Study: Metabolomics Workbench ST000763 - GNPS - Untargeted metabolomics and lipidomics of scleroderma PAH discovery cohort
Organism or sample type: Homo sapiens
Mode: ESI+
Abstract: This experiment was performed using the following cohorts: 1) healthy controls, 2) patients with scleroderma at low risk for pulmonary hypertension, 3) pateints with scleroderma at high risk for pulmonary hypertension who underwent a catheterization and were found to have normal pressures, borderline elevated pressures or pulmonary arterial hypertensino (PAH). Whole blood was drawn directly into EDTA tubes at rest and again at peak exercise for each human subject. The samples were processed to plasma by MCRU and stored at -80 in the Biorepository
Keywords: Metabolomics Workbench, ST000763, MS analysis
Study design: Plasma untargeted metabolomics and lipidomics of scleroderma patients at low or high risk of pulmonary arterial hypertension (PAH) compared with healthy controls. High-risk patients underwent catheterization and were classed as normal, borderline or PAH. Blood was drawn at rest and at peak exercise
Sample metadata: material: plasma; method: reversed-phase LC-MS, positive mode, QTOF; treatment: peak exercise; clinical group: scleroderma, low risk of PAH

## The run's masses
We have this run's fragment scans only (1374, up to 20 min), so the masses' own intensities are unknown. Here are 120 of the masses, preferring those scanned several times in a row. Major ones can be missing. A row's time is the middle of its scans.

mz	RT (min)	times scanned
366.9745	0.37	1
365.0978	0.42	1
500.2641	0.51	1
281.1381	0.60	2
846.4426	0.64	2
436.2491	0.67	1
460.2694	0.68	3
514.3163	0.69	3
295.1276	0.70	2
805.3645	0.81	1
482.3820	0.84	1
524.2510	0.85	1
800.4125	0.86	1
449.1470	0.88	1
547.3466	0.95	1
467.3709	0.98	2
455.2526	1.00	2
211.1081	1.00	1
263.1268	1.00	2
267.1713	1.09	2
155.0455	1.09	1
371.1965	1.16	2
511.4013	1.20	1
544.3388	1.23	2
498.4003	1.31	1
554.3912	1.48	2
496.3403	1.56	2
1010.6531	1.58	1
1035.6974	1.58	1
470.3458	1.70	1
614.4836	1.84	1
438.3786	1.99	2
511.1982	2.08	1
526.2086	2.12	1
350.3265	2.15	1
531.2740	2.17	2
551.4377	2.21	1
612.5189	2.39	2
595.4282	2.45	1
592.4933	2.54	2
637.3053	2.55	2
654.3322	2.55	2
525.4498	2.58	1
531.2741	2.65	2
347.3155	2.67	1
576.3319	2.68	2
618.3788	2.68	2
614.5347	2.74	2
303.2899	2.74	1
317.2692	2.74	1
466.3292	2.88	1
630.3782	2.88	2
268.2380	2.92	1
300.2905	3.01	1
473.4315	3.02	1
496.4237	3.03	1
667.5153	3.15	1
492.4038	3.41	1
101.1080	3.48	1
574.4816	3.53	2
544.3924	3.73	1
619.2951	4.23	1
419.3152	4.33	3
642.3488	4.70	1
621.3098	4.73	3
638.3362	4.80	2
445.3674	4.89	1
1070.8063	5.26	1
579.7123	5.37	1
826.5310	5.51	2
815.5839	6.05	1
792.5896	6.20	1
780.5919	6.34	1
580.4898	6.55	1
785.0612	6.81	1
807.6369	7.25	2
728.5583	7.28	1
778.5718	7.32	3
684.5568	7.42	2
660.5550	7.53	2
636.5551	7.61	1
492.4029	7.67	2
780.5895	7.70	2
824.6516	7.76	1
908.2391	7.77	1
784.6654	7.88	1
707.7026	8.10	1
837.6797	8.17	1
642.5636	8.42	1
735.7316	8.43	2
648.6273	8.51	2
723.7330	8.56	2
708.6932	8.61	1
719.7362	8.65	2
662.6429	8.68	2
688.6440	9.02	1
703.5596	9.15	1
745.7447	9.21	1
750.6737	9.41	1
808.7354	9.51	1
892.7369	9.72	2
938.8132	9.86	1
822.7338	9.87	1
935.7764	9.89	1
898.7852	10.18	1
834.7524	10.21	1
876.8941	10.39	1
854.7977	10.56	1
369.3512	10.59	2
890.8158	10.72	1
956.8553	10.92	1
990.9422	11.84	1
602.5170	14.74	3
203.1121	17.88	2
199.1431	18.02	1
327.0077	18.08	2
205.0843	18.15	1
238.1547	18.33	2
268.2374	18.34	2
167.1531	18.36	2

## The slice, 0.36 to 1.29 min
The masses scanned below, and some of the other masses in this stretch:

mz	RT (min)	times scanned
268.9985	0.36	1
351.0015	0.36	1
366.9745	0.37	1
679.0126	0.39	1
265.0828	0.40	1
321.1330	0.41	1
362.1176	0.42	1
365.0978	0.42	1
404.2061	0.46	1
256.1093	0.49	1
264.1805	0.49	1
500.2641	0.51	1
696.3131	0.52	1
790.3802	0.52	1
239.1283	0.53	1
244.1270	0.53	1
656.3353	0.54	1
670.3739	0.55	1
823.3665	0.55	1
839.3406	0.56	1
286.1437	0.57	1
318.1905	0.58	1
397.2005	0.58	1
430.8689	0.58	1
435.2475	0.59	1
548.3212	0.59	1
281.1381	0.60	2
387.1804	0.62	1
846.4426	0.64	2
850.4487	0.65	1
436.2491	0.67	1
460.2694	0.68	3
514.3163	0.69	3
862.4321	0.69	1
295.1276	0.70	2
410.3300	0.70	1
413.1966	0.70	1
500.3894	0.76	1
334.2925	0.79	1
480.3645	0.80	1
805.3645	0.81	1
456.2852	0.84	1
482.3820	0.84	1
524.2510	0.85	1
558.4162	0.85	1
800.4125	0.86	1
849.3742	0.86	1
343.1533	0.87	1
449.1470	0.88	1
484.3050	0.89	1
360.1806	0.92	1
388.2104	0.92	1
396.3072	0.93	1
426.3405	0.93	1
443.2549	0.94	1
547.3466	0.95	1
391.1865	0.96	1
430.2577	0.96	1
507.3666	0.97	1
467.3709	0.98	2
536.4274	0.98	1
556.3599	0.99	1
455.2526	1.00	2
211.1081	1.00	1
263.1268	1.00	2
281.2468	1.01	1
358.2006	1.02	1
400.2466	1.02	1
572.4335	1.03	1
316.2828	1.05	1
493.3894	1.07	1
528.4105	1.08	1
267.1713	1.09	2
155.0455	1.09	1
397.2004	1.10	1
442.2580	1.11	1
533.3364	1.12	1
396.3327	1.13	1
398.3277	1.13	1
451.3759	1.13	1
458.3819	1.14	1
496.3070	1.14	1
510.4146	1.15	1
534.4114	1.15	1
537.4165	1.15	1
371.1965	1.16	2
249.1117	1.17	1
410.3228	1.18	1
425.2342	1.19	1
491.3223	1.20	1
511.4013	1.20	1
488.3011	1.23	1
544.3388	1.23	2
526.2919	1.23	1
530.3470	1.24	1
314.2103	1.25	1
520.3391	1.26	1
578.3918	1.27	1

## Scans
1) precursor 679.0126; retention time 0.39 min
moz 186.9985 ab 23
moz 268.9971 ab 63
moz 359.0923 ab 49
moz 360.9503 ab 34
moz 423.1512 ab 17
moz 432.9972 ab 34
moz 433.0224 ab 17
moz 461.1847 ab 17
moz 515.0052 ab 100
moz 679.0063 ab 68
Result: Likely salt cluster ion: C16H24O16Na9+. This scan alone may not settle the call.

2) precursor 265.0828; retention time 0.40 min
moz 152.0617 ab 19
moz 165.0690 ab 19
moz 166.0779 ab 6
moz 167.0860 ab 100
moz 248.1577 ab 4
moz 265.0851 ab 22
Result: Tentative formulas, best first: C15H14NaO3+, score 0.13.

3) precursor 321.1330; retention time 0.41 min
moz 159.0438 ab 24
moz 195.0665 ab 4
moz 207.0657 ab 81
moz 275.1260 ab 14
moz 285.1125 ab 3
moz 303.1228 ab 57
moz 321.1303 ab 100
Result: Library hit: mycophenolic acid; C17H20O6; [M+H]+; COc1c(C)c2c(c(O)c1CC=C(C)CCC(=O)O)C(=O)OC2. Belongs to Isocoumarans.
Peak formulas, by exact mass: m/z 321.1303 precursor; m/z 303.1228 C17H19O5+; m/z 285.1125 C17H17O4+; m/z 275.1260 C16H19O4+; m/z 207.0657 C11H11O4+ (*Cc1c(O)c2c(c(C)c1OC)COC2=O); m/z 195.0665 C10H11O4+ (*c1c(O)c2c(c(C)c1OC)COC2=O); m/z 159.0438 C10H7O2+

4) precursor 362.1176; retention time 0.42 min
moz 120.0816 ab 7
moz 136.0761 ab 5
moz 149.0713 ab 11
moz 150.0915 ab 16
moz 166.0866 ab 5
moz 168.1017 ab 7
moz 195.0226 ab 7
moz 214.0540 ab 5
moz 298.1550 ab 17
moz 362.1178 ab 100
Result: [M+H]+ of C17H19N3O4S. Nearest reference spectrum Omeprazole sulfone, COc1ccc2[nH]c(S(=O)(=O)Cc3ncc(C)c(OC)c3C)nc2c1; the fit is partial, so an isomer is as likely. (Organoheterocyclic compounds > Benzimidazoles).
Peak formulas, by exact mass: m/z 362.1178 precursor; m/z 298.1550 C17H20N3O2+; m/z 214.0540 C9H12NO3S+; m/z 168.1017 C9H14NO2+; m/z 166.0866 C9H12NO2+; m/z 150.0915 C9H12NO+; m/z 149.0713 C8H9N2O+; m/z 136.0761 C8H10NO+; m/z 120.0816 C8H10N+

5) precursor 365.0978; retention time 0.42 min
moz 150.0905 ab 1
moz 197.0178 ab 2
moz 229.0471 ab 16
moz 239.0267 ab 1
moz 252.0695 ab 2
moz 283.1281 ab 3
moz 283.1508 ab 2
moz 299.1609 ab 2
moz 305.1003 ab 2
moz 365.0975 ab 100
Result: Comes out with scan 3, and the two masses fit one molecule, C17H20O6, as [M+H]+ there and [M+2Na-H]+ here. From this scan alone: Best ion formula, uncertain: C19H18NaO6+. This scan alone may not settle the call.
Peak formulas, by exact mass: m/z 365.0975 precursor; m/z 229.0471 C11H10NaO4+

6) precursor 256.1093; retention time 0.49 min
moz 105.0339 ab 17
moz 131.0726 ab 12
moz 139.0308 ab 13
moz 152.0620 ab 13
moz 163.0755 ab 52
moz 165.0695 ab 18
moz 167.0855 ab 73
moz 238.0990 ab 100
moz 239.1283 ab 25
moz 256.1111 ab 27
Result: Tentatively Radafaxine, CC1NC(C)(C)COC1(O)c1cccc(Cl)c1 (C13H18ClNO2, [M+H]+). Class: Oxazinanes.
Peak formulas, by exact mass: m/z 256.1111 precursor; m/z 238.0990 C13H17ClNO+; m/z 163.0755 C10H11O2+; m/z 139.0308 C8H8Cl+; m/z 131.0726 C9H9N+•; m/z 105.0339 C7H5O+
Structure candidates for C13H18ClNO2 [M+H]+, most likely first: 60% Radafaxine, CC1NC(C)(C)COC1(O)c1cccc(Cl)c1; 28% hydroxybupropion, CC(NC(C)(C)CO)C(=O)c1cccc(Cl)c1; 4% 2-(4-chlorophenyl)-3,5,5-trimethylmorpholin-2-ol, CC1NC(C)(C)COC1(O)c1ccc(Cl)cc1; 8% something else

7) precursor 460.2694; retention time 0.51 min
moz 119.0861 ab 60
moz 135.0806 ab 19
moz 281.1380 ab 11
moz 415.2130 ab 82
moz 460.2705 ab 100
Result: Best ion formula, uncertain: C26H38NO6+.
Peak formulas, by exact mass: m/z 460.2705 precursor; m/z 415.2130 C24H31O6+; m/z 281.1380 C15H21O5+; m/z 135.0806 C9H11O+; m/z 119.0861 C9H11+

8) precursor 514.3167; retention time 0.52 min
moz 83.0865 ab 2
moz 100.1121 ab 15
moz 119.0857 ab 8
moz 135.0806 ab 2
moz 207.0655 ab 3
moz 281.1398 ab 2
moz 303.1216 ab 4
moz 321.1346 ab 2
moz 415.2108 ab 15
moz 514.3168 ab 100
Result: Tentative formulas, best first: C30H44NO6+, score 0.52. If C30H44NO6+: fragments: 415.2108 C24H31O6+, 321.1346 C17H21O6+, 303.1216 C17H19O5+, 281.1398 C15H21O5+, 207.0655 C11H11O4+, 135.0806 C9H11O+, 119.0857 C9H11+, 100.1121 C6H14N+, 83.0865 C6H11+.

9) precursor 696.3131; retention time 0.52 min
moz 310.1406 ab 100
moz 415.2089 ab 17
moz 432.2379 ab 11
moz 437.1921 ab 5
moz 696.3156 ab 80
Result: Tentative formulas, best first: C39H47NNaO9+, score 0.14.

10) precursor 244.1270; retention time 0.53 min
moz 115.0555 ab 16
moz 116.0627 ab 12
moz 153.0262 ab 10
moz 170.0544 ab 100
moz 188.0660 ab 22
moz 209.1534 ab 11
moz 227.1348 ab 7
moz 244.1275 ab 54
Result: Best ion formula, uncertain: C13H21ClNO+. What was isolated is the M+2 isotope of that ion.

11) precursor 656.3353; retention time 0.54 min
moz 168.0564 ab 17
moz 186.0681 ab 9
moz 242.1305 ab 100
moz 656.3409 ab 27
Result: Tentative formulas, best first: C43H46NO5+, score 0.19.

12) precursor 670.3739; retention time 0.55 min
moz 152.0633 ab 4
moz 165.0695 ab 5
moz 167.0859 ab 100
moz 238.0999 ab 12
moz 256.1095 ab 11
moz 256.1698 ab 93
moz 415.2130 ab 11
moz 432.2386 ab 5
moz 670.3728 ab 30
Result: Tentative formulas, best first: C34H57NO10P+, score 0.09.

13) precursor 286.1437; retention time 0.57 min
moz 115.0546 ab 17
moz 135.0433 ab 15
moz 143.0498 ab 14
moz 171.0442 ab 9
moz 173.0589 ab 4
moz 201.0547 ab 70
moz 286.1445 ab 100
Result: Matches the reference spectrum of Piperine. Formula C17H19NO3, ion [M+H]+, structure O=C(C=CC=Cc1ccc2c(c1)OCO2)N1CCCCC1. Class: Alkaloids and derivatives.
Peak formulas, by exact mass: m/z 286.1445 precursor; m/z 201.0547 C12H9O3+ (*C(=O)C=CC=Cc1ccc2c(c1)OCO2); m/z 173.0589 C11H9O2+ (*C=CC=Cc1ccc2c(c1)OCO2); m/z 171.0442 C11H7O2+; m/z 143.0498 C10H7O+; m/z 135.0433 C8H7O2+; m/z 115.0546 C9H7+

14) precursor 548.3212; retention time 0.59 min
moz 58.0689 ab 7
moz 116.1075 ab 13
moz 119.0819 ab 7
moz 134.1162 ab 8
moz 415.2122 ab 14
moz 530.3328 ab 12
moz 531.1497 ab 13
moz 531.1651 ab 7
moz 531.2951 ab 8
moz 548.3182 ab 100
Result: Precursor loses NH3 to 531.2951. Small ions: 116.1075 C6H14NO+.

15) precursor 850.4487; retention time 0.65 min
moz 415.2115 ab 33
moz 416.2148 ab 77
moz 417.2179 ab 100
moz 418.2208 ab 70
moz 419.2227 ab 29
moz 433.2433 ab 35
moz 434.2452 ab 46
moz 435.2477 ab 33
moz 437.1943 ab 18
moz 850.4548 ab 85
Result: Unknown.

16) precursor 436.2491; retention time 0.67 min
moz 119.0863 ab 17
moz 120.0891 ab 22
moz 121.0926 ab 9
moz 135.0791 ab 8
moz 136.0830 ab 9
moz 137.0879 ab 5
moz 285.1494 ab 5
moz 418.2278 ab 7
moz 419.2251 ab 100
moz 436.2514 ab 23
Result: Precursor loses NH3 to 419.2251. Small ions: 119.0863 C9H11+.

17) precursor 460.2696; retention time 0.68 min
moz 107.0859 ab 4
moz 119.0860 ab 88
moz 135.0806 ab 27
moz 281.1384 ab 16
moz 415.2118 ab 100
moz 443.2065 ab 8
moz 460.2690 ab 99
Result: Best ion formula, uncertain: C26H38NO6+.
Peak formulas, by exact mass: m/z 460.2690 precursor; m/z 415.2118 C24H31O6+; m/z 281.1384 C15H21O5+; m/z 135.0806 C9H11O+; m/z 119.0860 C9H11+; m/z 107.0859 C8H11+

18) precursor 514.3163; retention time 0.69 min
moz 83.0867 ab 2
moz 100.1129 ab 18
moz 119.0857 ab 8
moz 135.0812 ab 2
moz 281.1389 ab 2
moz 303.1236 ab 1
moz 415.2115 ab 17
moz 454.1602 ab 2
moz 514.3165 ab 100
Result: Small ions: 135.0812 C9H11O+, 119.0857 C9H11+, 100.1129 C6H14N+. Tentative formulas, best first: C30H44NO6+, score 0.45.

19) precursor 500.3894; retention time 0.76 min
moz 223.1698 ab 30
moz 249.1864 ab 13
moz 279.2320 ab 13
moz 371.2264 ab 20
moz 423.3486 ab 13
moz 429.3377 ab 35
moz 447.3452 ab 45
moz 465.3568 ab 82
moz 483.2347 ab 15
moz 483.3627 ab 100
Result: Precursor loses NH3 to 483.3627.

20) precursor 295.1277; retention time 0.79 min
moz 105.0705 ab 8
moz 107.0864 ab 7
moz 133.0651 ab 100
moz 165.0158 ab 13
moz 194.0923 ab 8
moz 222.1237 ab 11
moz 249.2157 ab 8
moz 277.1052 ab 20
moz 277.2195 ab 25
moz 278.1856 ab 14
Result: Small ions: 107.0864 C8H11+, 105.0705 C8H9+. Tentative formulas, best first: C14H19N2O5+, score 0.13.

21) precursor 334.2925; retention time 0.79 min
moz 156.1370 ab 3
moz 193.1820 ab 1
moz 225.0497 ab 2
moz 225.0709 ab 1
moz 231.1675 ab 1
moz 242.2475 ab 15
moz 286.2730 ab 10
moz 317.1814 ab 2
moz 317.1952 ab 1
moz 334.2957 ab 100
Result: Tentative formulas, best first: C18H40NO4+, score 0.20.

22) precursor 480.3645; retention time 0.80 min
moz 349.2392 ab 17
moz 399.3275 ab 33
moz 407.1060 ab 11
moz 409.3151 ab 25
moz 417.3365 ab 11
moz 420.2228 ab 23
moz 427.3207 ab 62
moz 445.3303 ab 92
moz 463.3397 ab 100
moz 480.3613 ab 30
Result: Precursor loses NH3 to 463.3397, H2O + NH3 to 445.3303. Tentative formulas, best first: C28H50NO5+, score 0.47.

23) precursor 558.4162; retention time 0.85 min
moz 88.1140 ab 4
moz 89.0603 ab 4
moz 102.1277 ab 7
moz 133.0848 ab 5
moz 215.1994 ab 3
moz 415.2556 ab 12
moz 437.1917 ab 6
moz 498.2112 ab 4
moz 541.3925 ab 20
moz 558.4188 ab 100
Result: Best ion formula, uncertain: C27H60NO10+.
Peak formulas, by exact mass: m/z 558.4188 precursor; m/z 541.3925 C27H57O10+; m/z 415.2556 C18H39O10+; m/z 215.1994 C13H27O2+; m/z 89.0603 C4H9O2+

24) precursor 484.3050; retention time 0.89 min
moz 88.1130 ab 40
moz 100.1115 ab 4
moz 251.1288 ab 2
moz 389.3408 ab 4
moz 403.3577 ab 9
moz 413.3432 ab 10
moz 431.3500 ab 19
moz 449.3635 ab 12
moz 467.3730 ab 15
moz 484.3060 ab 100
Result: Small ions: 100.1115 C6H14N+, 88.1130 C5H14N+.

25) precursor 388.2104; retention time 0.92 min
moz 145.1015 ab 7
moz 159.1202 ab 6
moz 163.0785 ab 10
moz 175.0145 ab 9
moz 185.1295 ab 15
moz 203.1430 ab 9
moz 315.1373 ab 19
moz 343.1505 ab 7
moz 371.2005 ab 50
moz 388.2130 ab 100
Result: Small ions: 145.1015 C11H13+.

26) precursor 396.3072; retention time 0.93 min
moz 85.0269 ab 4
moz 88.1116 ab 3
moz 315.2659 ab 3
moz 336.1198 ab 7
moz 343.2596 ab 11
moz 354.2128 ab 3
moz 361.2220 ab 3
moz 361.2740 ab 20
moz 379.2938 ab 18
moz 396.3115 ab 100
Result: Small ions: 88.1116 C5H14N+.

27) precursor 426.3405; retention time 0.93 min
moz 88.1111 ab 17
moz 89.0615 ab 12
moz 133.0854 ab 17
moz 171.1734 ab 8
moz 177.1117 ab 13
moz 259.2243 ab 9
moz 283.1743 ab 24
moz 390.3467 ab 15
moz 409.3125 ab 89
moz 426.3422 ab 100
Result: C21H48NO7+; most likely C21H44O7 as [M+NH4]+. No structure assigned.

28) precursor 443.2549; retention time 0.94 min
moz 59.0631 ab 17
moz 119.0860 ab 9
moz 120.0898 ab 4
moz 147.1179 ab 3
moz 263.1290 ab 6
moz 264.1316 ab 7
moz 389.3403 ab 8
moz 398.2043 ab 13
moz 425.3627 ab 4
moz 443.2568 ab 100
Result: Small ions: 147.1179 C11H15+, 119.0860 C9H11+.

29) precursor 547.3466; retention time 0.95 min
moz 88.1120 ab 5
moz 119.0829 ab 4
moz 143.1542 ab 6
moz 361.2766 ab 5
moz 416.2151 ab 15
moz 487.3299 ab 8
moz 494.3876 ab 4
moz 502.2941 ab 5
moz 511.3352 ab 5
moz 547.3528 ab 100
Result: Small ions: 143.1542 C8H19N2+, 88.1120 C5H14N+.

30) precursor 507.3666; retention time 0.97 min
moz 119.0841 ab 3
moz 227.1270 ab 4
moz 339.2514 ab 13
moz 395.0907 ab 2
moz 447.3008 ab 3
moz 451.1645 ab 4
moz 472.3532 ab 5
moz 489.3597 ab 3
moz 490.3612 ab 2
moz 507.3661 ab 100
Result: Best ion formula, uncertain: C30H51O6+.
Peak formulas, by exact mass: m/z 507.3661 precursor; m/z 489.3597 C30H49O5+; m/z 472.3532 C30H48O4+•; m/z 339.2514 C20H35O4+; m/z 227.1270 C12H19O4+

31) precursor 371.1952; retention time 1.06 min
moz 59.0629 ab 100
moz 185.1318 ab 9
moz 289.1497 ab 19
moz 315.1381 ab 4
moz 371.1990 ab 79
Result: Composition C21H27N2O4+; not identified further. Another ion of the same compound would help confirm this. Much of the strong signal is not assigned to this ion.

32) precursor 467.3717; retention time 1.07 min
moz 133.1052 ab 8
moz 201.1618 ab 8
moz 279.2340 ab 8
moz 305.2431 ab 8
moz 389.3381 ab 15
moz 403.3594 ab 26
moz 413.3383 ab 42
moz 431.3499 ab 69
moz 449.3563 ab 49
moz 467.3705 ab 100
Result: Best ion formula, uncertain: C28H51O5+. This scan alone may not settle the call.

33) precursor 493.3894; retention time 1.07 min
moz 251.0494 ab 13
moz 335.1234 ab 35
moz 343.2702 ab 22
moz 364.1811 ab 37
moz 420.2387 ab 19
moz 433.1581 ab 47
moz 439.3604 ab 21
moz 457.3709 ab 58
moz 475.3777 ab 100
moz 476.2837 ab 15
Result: Best ion formula, uncertain: C30H53O5+.

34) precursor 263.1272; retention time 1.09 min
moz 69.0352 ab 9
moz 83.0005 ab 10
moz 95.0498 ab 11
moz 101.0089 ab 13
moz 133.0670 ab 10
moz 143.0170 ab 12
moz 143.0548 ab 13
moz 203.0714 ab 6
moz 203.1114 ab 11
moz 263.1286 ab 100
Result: Best ion formula, uncertain: C15H19O4+. This scan alone may not settle the call.

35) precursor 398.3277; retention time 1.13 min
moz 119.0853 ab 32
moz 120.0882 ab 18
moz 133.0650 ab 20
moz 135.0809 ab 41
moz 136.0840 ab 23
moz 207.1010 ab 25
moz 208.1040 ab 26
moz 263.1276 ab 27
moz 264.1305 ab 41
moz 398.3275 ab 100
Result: Best ion formula, uncertain: C23H44NO4+.

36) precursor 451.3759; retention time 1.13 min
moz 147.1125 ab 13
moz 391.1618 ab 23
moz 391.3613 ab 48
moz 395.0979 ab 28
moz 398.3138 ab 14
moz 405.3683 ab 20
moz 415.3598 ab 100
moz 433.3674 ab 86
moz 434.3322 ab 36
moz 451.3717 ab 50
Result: Precursor loses H2O to 433.3674. Small ions: 147.1125 C6H15N2O2+.

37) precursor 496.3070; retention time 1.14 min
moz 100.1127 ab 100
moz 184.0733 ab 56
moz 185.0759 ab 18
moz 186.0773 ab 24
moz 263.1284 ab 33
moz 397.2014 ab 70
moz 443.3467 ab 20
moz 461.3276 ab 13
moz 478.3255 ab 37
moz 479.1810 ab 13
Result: Small ions: 100.1127 C6H14N+. Tentative formulas, best first: C30H42NO5+, score 0.15.

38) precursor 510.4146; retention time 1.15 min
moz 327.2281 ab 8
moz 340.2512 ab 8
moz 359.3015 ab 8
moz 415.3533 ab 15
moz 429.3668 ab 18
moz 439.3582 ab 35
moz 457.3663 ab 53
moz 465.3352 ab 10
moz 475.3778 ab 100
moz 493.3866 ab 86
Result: Best ion formula, uncertain: C30H56NO5+. This scan alone may not settle the call.
Peak formulas, by exact mass: m/z 493.3866 C30H53O5+; m/z 475.3778 C30H51O4+; m/z 457.3663 C30H49O3+; m/z 439.3582 C30H47O2+

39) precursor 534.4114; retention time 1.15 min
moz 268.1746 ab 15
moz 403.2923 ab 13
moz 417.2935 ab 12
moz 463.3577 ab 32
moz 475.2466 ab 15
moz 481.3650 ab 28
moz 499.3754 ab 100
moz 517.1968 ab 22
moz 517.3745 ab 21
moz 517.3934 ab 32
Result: Best ion formula, uncertain: C32H56NO5+. This scan alone may not settle the call.
Peak formulas, by exact mass: m/z 499.3754 C32H51O4+; m/z 481.3650 C32H49O3+; m/z 463.3577 C32H47O2+

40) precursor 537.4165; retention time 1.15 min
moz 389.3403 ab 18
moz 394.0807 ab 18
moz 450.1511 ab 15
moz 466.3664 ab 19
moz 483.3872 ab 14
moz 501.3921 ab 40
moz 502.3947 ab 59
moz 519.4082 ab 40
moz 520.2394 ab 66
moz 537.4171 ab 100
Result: Precursor loses H2O to 519.4082, 3 H2O to 483.3872.

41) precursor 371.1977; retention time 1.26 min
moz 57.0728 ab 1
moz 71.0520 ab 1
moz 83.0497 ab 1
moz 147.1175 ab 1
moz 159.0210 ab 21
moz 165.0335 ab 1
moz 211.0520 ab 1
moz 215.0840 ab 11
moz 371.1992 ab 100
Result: Reads as metal adduct ion.

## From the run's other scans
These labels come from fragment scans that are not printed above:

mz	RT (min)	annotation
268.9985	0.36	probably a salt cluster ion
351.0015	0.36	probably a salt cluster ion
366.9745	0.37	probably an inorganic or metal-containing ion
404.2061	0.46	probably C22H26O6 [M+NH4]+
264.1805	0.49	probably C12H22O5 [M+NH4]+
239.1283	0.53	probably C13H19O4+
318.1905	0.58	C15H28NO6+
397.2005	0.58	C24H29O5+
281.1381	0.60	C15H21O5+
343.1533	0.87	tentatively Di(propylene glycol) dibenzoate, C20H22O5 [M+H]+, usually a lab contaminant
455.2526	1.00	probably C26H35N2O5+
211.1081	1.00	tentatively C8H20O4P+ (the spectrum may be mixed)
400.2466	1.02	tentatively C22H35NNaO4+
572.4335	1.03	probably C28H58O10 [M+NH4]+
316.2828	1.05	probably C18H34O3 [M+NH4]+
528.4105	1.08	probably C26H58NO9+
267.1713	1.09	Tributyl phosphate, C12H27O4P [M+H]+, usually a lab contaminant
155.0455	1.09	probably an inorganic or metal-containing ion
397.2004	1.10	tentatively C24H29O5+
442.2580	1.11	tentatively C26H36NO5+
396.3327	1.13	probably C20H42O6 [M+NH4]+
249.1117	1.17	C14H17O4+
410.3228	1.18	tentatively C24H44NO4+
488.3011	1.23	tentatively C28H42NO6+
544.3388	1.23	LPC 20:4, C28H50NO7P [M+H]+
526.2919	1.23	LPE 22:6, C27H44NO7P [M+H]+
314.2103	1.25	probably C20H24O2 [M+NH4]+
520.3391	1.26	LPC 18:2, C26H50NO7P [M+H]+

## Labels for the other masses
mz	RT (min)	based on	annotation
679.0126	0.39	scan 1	probably a salt cluster ion
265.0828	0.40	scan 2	no label
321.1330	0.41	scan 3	putatively mycophenolic acid, C17H20O6 [M+H]+
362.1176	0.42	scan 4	tentatively Omeprazole sulfone or an isomer, C17H19N3O4S [M+H]+
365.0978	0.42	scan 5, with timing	tentatively C19H18NaO6+, though it may just be [M+2Na-H]+ of the molecule that gives 321.1330 (putatively mycophenolic acid)
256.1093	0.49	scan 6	tentatively Radafaxine, C13H18ClNO2 [M+H]+
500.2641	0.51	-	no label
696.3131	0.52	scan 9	no label
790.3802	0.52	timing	probably [2M+NH4]+ of the molecule that gives 404.2061 (C22H26O6)
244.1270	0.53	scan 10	perhaps an isotope peak of C13H21ClNO+
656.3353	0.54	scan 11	no label
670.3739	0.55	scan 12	no label
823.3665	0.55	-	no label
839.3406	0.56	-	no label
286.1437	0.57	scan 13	putatively Piperine, C17H19NO3 [M+H]+
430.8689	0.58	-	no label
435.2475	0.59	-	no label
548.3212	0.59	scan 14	no label
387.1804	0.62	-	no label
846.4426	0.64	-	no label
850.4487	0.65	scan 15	no label
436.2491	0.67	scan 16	no label
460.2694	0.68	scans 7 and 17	tentatively C26H38NO6+
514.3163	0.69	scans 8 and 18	no label
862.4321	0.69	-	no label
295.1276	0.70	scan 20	no label
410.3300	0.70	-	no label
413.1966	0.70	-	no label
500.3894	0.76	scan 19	no label
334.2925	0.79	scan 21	no label
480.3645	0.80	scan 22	no label
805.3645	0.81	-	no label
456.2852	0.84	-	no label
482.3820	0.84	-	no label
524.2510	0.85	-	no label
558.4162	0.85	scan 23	tentatively C27H60NO10+
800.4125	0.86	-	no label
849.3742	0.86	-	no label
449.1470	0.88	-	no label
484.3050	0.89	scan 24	no label
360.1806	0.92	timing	probably [M+NH4]+ of the molecule that gives 343.1533 (tentatively Di(propylene glycol) dibenzoate), usually a lab contaminant
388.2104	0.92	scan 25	no label
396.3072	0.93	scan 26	no label
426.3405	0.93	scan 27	probably C21H44O7 [M+NH4]+
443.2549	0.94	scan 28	no label
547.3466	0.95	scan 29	no label
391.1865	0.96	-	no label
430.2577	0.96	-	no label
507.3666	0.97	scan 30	tentatively C30H51O6+
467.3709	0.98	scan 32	tentatively C28H51O5+
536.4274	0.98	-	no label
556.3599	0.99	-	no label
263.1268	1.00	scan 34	tentatively C15H19O4+
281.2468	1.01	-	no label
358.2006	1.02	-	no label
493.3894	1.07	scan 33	tentatively C30H53O5+
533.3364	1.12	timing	probably [2M+H]+ of the molecule that gives 267.1713 (Tributyl phosphate), usually a lab contaminant
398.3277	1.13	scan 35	tentatively C23H44NO4+
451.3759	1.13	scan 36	no label
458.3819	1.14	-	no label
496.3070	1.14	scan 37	no label
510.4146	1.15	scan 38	tentatively C30H56NO5+
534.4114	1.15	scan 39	tentatively C32H56NO5+
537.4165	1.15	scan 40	no label
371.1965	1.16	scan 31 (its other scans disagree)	probably C21H27N2O4+ (the spectrum may be mixed)
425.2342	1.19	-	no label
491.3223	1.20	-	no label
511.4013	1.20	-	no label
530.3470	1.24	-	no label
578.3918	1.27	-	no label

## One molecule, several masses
- At 0.46 min, 2 masses probably come from one molecule, C22H26O6: 404.2061 [M+NH4]+ and 790.3802 [2M+NH4]+.
- At 0.87 min, 2 masses probably come from one molecule, tentatively Di(propylene glycol) dibenzoate (C20H22O5), usually a lab contaminant: 343.1533 [M+H]+ and 360.1806 [M+NH4]+.
- At 1.09 min, 2 masses probably come from one molecule, Tributyl phosphate (C12H27O4P), usually a lab contaminant: 267.1713 [M+H]+ and 533.3364 [2M+H]+.